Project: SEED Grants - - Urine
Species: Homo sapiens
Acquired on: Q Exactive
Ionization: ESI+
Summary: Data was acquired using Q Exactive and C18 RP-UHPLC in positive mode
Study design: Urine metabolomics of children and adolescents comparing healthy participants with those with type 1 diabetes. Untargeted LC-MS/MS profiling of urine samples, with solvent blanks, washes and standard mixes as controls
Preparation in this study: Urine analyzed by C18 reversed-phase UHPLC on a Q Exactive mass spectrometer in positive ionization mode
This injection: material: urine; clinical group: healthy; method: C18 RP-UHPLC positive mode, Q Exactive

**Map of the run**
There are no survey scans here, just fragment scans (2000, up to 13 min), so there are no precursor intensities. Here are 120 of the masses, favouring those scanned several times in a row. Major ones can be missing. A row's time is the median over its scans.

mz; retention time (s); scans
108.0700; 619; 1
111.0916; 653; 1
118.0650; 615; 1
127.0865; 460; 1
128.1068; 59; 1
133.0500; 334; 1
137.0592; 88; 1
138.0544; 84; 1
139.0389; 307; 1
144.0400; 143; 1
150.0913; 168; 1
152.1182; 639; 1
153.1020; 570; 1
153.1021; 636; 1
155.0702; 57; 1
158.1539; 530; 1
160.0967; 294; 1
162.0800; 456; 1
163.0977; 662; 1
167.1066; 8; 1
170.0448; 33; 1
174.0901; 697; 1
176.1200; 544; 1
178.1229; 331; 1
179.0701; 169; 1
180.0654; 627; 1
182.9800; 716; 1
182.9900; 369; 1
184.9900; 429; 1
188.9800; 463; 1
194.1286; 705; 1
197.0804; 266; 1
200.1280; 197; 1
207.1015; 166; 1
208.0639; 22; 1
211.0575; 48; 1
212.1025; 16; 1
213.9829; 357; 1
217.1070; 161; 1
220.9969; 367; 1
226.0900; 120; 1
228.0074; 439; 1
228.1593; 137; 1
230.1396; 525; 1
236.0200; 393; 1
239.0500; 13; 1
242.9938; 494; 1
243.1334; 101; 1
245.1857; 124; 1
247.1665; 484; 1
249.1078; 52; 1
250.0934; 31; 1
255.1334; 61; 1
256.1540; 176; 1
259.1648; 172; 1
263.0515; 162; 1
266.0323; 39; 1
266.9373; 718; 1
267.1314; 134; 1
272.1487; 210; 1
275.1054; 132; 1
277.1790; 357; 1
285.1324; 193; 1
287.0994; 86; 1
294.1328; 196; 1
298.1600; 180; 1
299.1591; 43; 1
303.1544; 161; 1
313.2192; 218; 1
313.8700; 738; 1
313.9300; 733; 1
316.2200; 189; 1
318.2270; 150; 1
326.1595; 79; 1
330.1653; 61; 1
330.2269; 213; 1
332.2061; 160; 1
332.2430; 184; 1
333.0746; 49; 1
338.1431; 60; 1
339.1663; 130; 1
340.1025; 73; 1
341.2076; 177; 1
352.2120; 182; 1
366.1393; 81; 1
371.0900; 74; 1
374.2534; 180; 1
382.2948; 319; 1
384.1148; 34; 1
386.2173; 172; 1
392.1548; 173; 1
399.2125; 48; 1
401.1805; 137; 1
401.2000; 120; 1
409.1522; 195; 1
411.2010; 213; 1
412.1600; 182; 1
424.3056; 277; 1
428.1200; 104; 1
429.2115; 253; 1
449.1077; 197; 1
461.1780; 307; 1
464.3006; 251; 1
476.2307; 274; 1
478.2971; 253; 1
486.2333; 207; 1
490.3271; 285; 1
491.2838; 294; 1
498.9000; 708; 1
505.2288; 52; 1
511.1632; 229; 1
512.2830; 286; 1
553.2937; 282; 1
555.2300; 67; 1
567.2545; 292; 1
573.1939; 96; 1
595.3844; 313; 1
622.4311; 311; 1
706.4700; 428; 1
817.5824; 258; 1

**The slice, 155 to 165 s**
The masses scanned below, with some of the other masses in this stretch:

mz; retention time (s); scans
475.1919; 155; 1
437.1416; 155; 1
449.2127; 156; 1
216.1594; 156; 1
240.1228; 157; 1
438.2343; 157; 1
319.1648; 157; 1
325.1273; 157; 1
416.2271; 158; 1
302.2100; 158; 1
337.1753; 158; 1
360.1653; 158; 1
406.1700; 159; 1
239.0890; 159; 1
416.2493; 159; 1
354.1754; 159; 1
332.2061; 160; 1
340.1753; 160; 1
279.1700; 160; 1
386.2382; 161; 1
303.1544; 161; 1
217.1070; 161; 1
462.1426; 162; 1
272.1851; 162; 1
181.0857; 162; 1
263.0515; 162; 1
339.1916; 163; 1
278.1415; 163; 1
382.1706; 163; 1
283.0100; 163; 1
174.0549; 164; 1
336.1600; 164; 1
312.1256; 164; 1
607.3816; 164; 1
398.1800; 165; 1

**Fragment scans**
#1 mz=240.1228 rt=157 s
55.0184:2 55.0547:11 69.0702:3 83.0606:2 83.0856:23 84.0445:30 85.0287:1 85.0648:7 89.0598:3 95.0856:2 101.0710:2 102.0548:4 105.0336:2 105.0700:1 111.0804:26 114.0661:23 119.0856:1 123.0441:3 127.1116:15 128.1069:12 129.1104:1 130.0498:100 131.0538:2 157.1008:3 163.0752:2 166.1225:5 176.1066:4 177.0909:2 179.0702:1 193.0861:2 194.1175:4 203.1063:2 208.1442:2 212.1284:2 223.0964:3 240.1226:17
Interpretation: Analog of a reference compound (CCCCC=CC(=O)NC(CCC(N)=O)C(=O)O); mass difference -17.0265, -H3N. Ion formula C12H18NO4+. The link is tentative.
Peak assignments: 55.0184: C3H3O+ | 55.0547: C4H7+ | 69.0702: C5H9+ | 83.0856: C6H11+ | 84.0445: C4H6NO+ | 85.0287: C4H5O2+ | 102.0548: C4H8NO2+ | 111.0804: C7H11O+ | 128.1069: C7H14NO+ | 130.0498: C5H8NO3+ | 166.1225: C10H16NO+ | 177.0909: C11H13O2+ | 194.1175: C11H16NO2+ | 212.1284: C11H18NO3+ | 223.0964: C12H15O4+ | 240.1226: precursor

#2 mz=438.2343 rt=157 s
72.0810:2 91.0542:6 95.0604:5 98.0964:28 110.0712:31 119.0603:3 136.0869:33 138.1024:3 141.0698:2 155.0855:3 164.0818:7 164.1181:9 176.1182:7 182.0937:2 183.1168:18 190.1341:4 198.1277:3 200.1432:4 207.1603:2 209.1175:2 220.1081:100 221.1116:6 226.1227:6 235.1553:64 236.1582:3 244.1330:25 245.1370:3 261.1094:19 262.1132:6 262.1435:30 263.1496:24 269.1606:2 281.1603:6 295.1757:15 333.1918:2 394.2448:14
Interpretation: C20H32N5O6+; most likely C10H14N2O3 as [2M+NH4]+. No structure assigned. Estimated probability 0.90. Likely class: Carboxylic acids and derivatives. This ion alone may not settle the call.
Peak assignments: 91.0542: C7H7+ | 95.0604: C5H7N2+ | 98.0964: C6H12N+ | 110.0712: C5H8N3+ | 136.0869: C7H10N3+ | 164.0818: C8H10N3O+ | 164.1181: C9H14N3+ | 176.1182: C10H14N3+ | 183.1168: C14H15+ | 220.1081: C11H14N3O2+ | 226.1227: C15H16NO+ | 235.1553: C12H19N4O+ | 244.1330: C15H18NO2+ | 262.1435: C15H20NO3+ | 281.1603: C13H21N4O3+ | 295.1757: C14H23N4O3+ | 394.2448: C19H32N5O4+

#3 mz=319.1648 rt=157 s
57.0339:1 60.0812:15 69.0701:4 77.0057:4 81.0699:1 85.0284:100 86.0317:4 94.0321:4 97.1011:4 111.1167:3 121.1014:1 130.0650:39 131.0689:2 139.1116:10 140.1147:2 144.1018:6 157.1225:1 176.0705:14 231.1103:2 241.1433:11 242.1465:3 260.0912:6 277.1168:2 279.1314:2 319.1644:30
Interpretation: Likely C[N+](C)(C)CC(CC(=O)[O-])OC(=O)Cc1c[nH]c2ccccc12 (C17H22N2O4, [M+H]+). Estimated probability 0.71.
Peak assignments: 60.0812: C3H10N+ protonated trimethylamine | 85.0284: C4H5O2+ acylcarnitine marker | 130.0650: C9H8N+ indolylmethyl (quinolinium) | 139.1116: C9H15O+ | 144.1018: C7H14NO2+ | 176.0705: C10H10NO2+ | 241.1433: C13H21O4+ | 260.0912: C14H14NO4+ | 319.1644: precursor
Chance of each structure for C17H22N2O4 [M+H]+: C[N+](C)(C)CC(CC(=O)[O-])OC(=O)Cc1c[nH]c2ccccc12: 0.71 | none of these: 0.29

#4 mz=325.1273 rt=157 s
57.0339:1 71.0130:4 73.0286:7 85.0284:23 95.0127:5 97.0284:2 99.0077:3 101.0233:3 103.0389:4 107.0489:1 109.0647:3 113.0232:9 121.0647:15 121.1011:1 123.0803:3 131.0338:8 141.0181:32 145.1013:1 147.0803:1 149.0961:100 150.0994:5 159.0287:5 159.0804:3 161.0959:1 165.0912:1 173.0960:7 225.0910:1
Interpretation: Ion formula C16H21O7+; adduct and structure open. Estimated probability 0.99. Likely class: Organooxygen compounds.
Peak assignments: 71.0130: C3H3O2+ | 73.0286: C3H5O2+ | 85.0284: C4H5O2+ | 95.0127: C5H3O2+ | 113.0232: C5H5O3+ | 121.0647: C8H9O+ | 131.0338: C5H7O4+ | 141.0181: C6H5O4+ | 149.0961: C10H13O+ | 159.0287: C6H7O5+ | 173.0960: C12H13O+

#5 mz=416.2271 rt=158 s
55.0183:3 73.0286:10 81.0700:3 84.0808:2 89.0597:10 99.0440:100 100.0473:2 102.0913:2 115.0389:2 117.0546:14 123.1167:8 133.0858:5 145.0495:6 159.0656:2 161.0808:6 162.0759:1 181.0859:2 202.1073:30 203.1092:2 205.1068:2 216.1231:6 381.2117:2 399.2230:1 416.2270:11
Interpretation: Ion formula probably C20H34NO8+. Estimated probability 0.56.
Peak assignments: 73.0286: C3H5O2+ | 89.0597: C4H9O2+ | 99.0440: C5H7O2+ | 117.0546: C5H9O3+ | 123.1167: C9H15+ | 133.0858: C6H13O3+ | 145.0495: C6H9O4+ | 161.0808: C7H13O4+ | 202.1073: C9H16NO4+ | 216.1231: C10H18NO4+ | 416.2270: precursor

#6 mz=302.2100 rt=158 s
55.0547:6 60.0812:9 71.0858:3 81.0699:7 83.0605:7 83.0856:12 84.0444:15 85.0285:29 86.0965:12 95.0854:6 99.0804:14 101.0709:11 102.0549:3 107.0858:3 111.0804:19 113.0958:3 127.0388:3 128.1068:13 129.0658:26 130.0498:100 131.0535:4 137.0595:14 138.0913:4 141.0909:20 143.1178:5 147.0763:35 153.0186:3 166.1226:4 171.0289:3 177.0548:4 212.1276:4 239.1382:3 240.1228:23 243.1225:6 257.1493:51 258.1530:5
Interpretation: Small ions: 141.0909 C8H13O2+, 128.1068 C7H14NO+, 111.0804 C7H11O+, 101.0709 C4H9N2O+, 99.0804 C6H11O+, 95.0854 C7H11+, 86.0965 C5H12N+, 85.0285 C4H5O2+, 84.0444 C4H6NO+, 83.0856 C6H11+, 83.0605 C4H7N2+, 81.0699 C6H9+, 60.0812 C3H10N+, 55.0547 C4H7+.

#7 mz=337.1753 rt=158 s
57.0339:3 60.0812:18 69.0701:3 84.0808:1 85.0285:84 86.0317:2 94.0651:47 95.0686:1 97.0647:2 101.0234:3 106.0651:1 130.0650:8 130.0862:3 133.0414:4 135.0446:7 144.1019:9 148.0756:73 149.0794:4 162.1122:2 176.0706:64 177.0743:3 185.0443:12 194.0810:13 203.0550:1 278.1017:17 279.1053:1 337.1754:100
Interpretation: Ion formula probably C17H25N2O5+. Estimated probability 0.66.
Peak assignments: 60.0812: C3H10N+ | 85.0285: C4H5O2+ | 94.0651: C6H8N+ | 130.0650: C9H8N+ | 135.0446: C8H7O2+ | 144.1019: C7H14NO2+ | 148.0756: C9H10NO+ | 176.0706: C10H10NO2+ | 185.0443: C8H9O5+ | 194.0810: C10H12NO3+ | 278.1017: C14H16NO5+ | 337.1754: precursor
Chance of each structure for C17H24N2O5 [M+H]+: C[N+](C)(C)CC(CC(=O)[O-])OC(=O)CCC(=O)Nc1ccccc1 (in silico): 0.14 | none of these: 0.86

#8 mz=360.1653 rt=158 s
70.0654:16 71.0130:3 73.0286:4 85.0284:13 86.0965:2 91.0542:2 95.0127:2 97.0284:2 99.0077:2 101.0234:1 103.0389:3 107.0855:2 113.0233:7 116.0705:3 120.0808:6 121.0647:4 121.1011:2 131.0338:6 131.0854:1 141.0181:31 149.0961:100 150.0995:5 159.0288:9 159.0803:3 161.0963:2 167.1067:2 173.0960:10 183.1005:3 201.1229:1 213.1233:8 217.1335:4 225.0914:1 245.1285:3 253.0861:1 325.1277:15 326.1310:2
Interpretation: C16H26NO8+; most likely C16H22O8 as [M+NH4]+. No structure assigned. Estimated probability 0.79.
Peak assignments: 73.0286: C3H5O2+ | 85.0284: C4H5O2+ | 113.0233: C5H5O3+ | 121.0647: C8H9O+ | 131.0338: C5H7O4+ | 141.0181: C6H5O4+ | 149.0961: C10H13O+ | 159.0288: C6H7O5+ | 173.0960: C12H13O+ | 325.1277: C16H21O7+

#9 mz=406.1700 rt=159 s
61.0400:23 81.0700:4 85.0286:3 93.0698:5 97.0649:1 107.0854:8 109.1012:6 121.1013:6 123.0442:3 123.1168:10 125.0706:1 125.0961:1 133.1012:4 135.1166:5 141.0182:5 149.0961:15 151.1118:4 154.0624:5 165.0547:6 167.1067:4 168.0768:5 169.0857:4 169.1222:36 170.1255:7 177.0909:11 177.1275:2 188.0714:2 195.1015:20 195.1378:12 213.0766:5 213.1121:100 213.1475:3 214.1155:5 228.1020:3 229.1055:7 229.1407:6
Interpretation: C17H28NO10+; most likely C17H24O10 as [M+NH4]+. No structure assigned. Estimated probability 0.96.
Peak assignments: 93.0698: C7H9+ | 107.0854: C8H11+ | 109.1012: C8H13+ | 121.1013: C9H13+ | 123.1168: C9H15+ | 133.1012: C10H13+ | 135.1166: C10H15+ | 141.0182: C6H5O4+ | 149.0961: C10H13O+ | 151.1118: C10H15O+ | 165.0547: C9H9O3+ | 169.1222: C10H17O2+ | 177.0909: C11H13O2+ | 195.1015: C11H15O3+ | 195.1378: C12H19O2+ | 213.0766: C10H13O5+ | 213.1121: C11H17O4+

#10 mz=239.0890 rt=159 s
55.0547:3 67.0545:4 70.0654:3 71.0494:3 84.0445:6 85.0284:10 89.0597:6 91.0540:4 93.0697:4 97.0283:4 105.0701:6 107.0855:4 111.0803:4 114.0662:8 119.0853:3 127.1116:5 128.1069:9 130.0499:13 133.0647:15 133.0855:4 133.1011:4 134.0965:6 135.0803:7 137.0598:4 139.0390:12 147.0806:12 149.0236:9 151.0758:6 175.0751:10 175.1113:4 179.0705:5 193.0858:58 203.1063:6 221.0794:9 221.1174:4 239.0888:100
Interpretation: Ion formula C10H16NaO5+; adduct and structure open. This ion alone may not settle the call.

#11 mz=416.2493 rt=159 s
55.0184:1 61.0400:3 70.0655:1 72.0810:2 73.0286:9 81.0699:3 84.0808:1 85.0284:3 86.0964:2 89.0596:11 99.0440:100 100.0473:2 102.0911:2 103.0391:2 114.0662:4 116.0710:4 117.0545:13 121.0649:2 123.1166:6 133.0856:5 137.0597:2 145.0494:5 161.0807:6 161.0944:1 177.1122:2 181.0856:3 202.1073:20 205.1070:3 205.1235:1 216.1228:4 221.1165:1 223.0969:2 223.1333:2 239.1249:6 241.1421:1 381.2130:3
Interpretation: C17H38NO10+; most likely C17H34O10 as [M+NH4]+. No structure assigned. Estimated probability 0.86.
Peak assignments: 73.0286: C3H5O2+ | 89.0596: C4H9O2+ | 99.0440: C5H7O2+ | 117.0545: C5H9O3+ | 123.1166: C9H15+ | 133.0856: C6H13O3+ | 145.0494: C6H9O4+ | 161.0807: C7H13O4+ | 202.1073: C9H16NO4+
Chance of each structure for C17H34O10 [M+NH4]+: O=C(O)CCOCCOCCOCCOCCOCCOCCOCCO: 0.26 | O=C(CCOCCOCCOCCOCCOCCOCCO)OCCO (in silico): 0.05 | O=C(CCOCCOCCOCCOCCO)OCCOCCOCCO (in silico): 0.03 | none of these: 0.66

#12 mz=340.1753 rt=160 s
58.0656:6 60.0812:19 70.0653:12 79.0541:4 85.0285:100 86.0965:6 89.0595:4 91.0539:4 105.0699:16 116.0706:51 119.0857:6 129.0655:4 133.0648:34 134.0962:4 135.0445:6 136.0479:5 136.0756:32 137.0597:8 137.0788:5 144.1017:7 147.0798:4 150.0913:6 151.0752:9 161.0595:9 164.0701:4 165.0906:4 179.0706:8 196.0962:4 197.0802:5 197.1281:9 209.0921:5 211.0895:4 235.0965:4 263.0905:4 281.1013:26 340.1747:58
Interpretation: C17H26NO6+; most likely C17H25NO6 as [M+H]+. No structure assigned. Estimated probability 0.83. Likely class: Fatty Acyls.
Peak assignments: 58.0656: C3H8N+ | 60.0812: C3H10N+ | 70.0653: C4H8N+ | 85.0285: C4H5O2+ | 86.0965: C5H12N+ | 89.0595: C4H9O2+ | 91.0539: C7H7+ | 105.0699: C8H9+ | 116.0706: C5H10NO2+ | 119.0857: C9H11+ | 133.0648: C9H9O+ | 135.0445: C8H7O2+ | 136.0756: C8H10NO+ | 137.0597: C8H9O2+ | 144.1017: C7H14NO2+ | 147.0798: C10H11O+ | 150.0913: C9H12NO+ | 151.0752: C9H11O2+ | 161.0595: C10H9O2+ | 164.0701: C9H10NO2+ | 179.0706: C10H11O3+ | 196.0962: C10H14NO3+ | 197.0802: C10H13O4+ | 235.0965: C13H15O4+ | 263.0905: C14H15O5+ | 281.1013: C14H17O6+ | 340.1747: precursor

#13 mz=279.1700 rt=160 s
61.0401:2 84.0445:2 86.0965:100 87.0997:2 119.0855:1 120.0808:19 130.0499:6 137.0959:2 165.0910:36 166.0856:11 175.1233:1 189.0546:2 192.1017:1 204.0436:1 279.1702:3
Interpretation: Tentatively H-Leu-Phe-OH, CC(C)CC(N)C(=O)NC(Cc1ccccc1)C(=O)O or a related isomer (C15H22N2O3, [M+H]+). Estimated probability 0.50. Likely class: Carboxylic acids and derivatives.
Peak assignments: 86.0965: C5H12N+ | 120.0808: C8H10N+ | 130.0499: C5H8NO3+ | 165.0910: C10H13O2+ | 166.0856: C9H12NO2+ | 279.1702: precursor

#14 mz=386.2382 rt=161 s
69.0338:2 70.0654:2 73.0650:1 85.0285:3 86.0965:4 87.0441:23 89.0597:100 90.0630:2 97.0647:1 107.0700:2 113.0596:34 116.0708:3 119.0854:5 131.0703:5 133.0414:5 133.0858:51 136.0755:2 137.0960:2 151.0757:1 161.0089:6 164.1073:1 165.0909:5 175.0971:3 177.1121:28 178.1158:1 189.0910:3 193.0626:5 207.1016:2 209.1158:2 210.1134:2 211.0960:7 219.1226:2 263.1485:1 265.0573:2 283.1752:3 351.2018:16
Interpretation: C16H36NO9+; most likely C16H32O9 as [M+NH4]+. No structure assigned. Estimated probability 0.80.
Peak assignments: 87.0441: C4H7O2+ | 89.0597: C4H9O2+ | 113.0596: C6H9O2+ | 119.0854: C9H11+ | 131.0703: C6H11O3+ | 133.0858: C6H13O3+ | 161.0089: C5H5O6+ | 165.0909: C10H13O2+ | 177.1121: C8H17O4+ | 211.0960: C11H15O4+ | 351.2018: C16H31O8+

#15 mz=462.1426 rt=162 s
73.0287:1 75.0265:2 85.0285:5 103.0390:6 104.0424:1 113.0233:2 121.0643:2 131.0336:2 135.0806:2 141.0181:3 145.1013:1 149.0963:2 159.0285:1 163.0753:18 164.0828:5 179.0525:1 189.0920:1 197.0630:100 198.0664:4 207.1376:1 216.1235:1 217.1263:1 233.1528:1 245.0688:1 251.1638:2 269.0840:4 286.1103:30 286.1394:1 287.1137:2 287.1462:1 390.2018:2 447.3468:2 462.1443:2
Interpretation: C19H28NO10S+; most likely C19H27NO10S as [M+H]+. No structure assigned. Estimated probability 0.73.
Peak assignments: 85.0285: C4H5O2+ | 103.0390: C4H7O3+ | 163.0753: C10H11O2+ | 197.0630: C10H13O2S+ | 286.1103: C13H20NO4S+ | 462.1443: precursor

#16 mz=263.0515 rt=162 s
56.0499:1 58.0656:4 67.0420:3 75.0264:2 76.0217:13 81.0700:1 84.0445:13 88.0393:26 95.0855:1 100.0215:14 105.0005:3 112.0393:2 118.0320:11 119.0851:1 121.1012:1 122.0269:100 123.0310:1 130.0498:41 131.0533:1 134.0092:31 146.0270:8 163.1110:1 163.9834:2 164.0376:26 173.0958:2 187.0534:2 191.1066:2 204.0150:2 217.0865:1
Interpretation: Likely N-Acetyl-S-(N-allylthiocarbamoyl)-cysteine, C=CCNC(=S)SCC(NC(C)=O)C(=O)O (C9H14N2O3S2, [M+H]+). Estimated probability 0.74. Likely class: Carboxylic acids and derivatives.
Peak assignments: 58.0656: C3H8N+ | 76.0217: C2H6NS+ | 84.0445: C4H6NO+ | 88.0393: C3H6NO2+ | 100.0215: C4H6NS+ | 118.0320: C4H8NOS+ | 122.0269: C3H8NO2S+ | 130.0498: C5H8NO3+ | 134.0092: C4H8NS2+ | 146.0270: C5H8NO2S+ | 164.0376: C5H10NO3S+
Chance of each structure for C9H14N2O3S2 [M+H]+: N-Acetyl-S-(N-allylthiocarbamoyl)-cysteine, C=CCNC(=S)SCC(NC(C)=O)C(=O)O: 0.74 | none of these: 0.26

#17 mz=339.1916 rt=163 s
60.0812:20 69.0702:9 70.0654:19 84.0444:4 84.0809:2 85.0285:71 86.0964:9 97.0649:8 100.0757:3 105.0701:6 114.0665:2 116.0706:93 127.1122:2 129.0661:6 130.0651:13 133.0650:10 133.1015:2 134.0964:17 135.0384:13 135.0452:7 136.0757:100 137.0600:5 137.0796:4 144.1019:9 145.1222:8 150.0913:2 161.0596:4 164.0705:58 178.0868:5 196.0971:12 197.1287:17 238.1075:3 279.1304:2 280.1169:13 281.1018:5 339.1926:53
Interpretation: Formula candidates: C17H27N2O5+ 0.59. If C17H27N2O5+: peaks explained: 280.1169 C14H18NO5+, 197.1287 C10H17N2O2+, 196.0971 C10H14NO3+, 178.0868 C10H12NO2+, 164.0705 C9H10NO2+, 161.0596 C10H9O2+, 145.1222 C8H17O2+, 144.1019 C7H14NO2+, 137.0600 C8H9O2+, 136.0757 C8H10NO+, 134.0964 C9H12N+, 133.0650 C9H9O+, 130.0651 C9H8N+, 129.0661 C5H9N2O2+, 116.0706 C5H10NO2+, 105.0701 C8H9+, 97.0649 C6H9O+, 86.0964 C5H12N+, 85.0285 C4H5O2+, 70.0654 C4H8N+, 69.0702 C5H9+, 60.0812 C3H10N+.

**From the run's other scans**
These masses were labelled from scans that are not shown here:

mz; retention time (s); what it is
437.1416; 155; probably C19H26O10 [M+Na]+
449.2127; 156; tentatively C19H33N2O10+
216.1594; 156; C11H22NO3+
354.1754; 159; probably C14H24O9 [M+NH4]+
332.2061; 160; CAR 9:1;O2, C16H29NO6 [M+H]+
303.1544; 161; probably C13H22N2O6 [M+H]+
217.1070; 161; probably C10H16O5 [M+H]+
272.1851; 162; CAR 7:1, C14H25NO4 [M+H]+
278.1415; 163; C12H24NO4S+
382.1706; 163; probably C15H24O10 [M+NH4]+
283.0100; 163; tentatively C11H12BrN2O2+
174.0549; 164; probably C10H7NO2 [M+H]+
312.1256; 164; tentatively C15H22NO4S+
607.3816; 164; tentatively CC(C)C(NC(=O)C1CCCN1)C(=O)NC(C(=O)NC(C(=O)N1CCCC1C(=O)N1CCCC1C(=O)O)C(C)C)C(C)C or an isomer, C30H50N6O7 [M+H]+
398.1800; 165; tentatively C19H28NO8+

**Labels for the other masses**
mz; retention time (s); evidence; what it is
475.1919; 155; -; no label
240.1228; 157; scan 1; C12H18NO4+
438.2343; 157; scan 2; probably C10H14N2O3 [2M+NH4]+
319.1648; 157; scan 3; likely C[N+](C)(C)CC(CC(=O)[O-])OC(=O)Cc1c[nH]c2ccccc12, C17H22N2O4 [M+H]+
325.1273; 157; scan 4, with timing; probably [M+H-H2O]+ of the molecule that gives 360.1653 (C16H22O8)
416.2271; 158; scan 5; tentatively C20H34NO8+
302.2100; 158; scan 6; no label
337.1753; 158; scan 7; tentatively C17H25N2O5+
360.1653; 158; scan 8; probably C16H22O8 [M+NH4]+
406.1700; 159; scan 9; probably C17H24O10 [M+NH4]+
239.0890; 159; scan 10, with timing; probably [M+Na]+ of the molecule that gives 217.1070 (C10H16O5)
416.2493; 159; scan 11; probably C17H34O10 [M+NH4]+
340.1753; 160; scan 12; probably C17H25NO6 [M+H]+
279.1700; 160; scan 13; tentatively H-Leu-Phe-OH or an isomer, C15H22N2O3 [M+H]+
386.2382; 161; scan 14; probably C16H32O9 [M+NH4]+
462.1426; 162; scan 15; probably C19H27NO10S [M+H]+
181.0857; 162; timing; probably [M+H-2H2O]+ of the molecule that gives 217.1070 (C10H16O5)
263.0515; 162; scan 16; likely N-Acetyl-S-(N-allylthiocarbamoyl)-cysteine, C9H14N2O3S2 [M+H]+
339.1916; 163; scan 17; no label
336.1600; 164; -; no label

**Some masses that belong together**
- At 158 s, 2 masses probably come from one molecule, C16H22O8: 360.1653 [M+NH4]+ and 325.1273 [M+H-H2O]+.
- At 161 s, 3 masses probably come from one molecule, C10H16O5: 217.1070 [M+H]+, 239.0890 [M+Na]+ and 181.0857 [M+H-2H2O]+.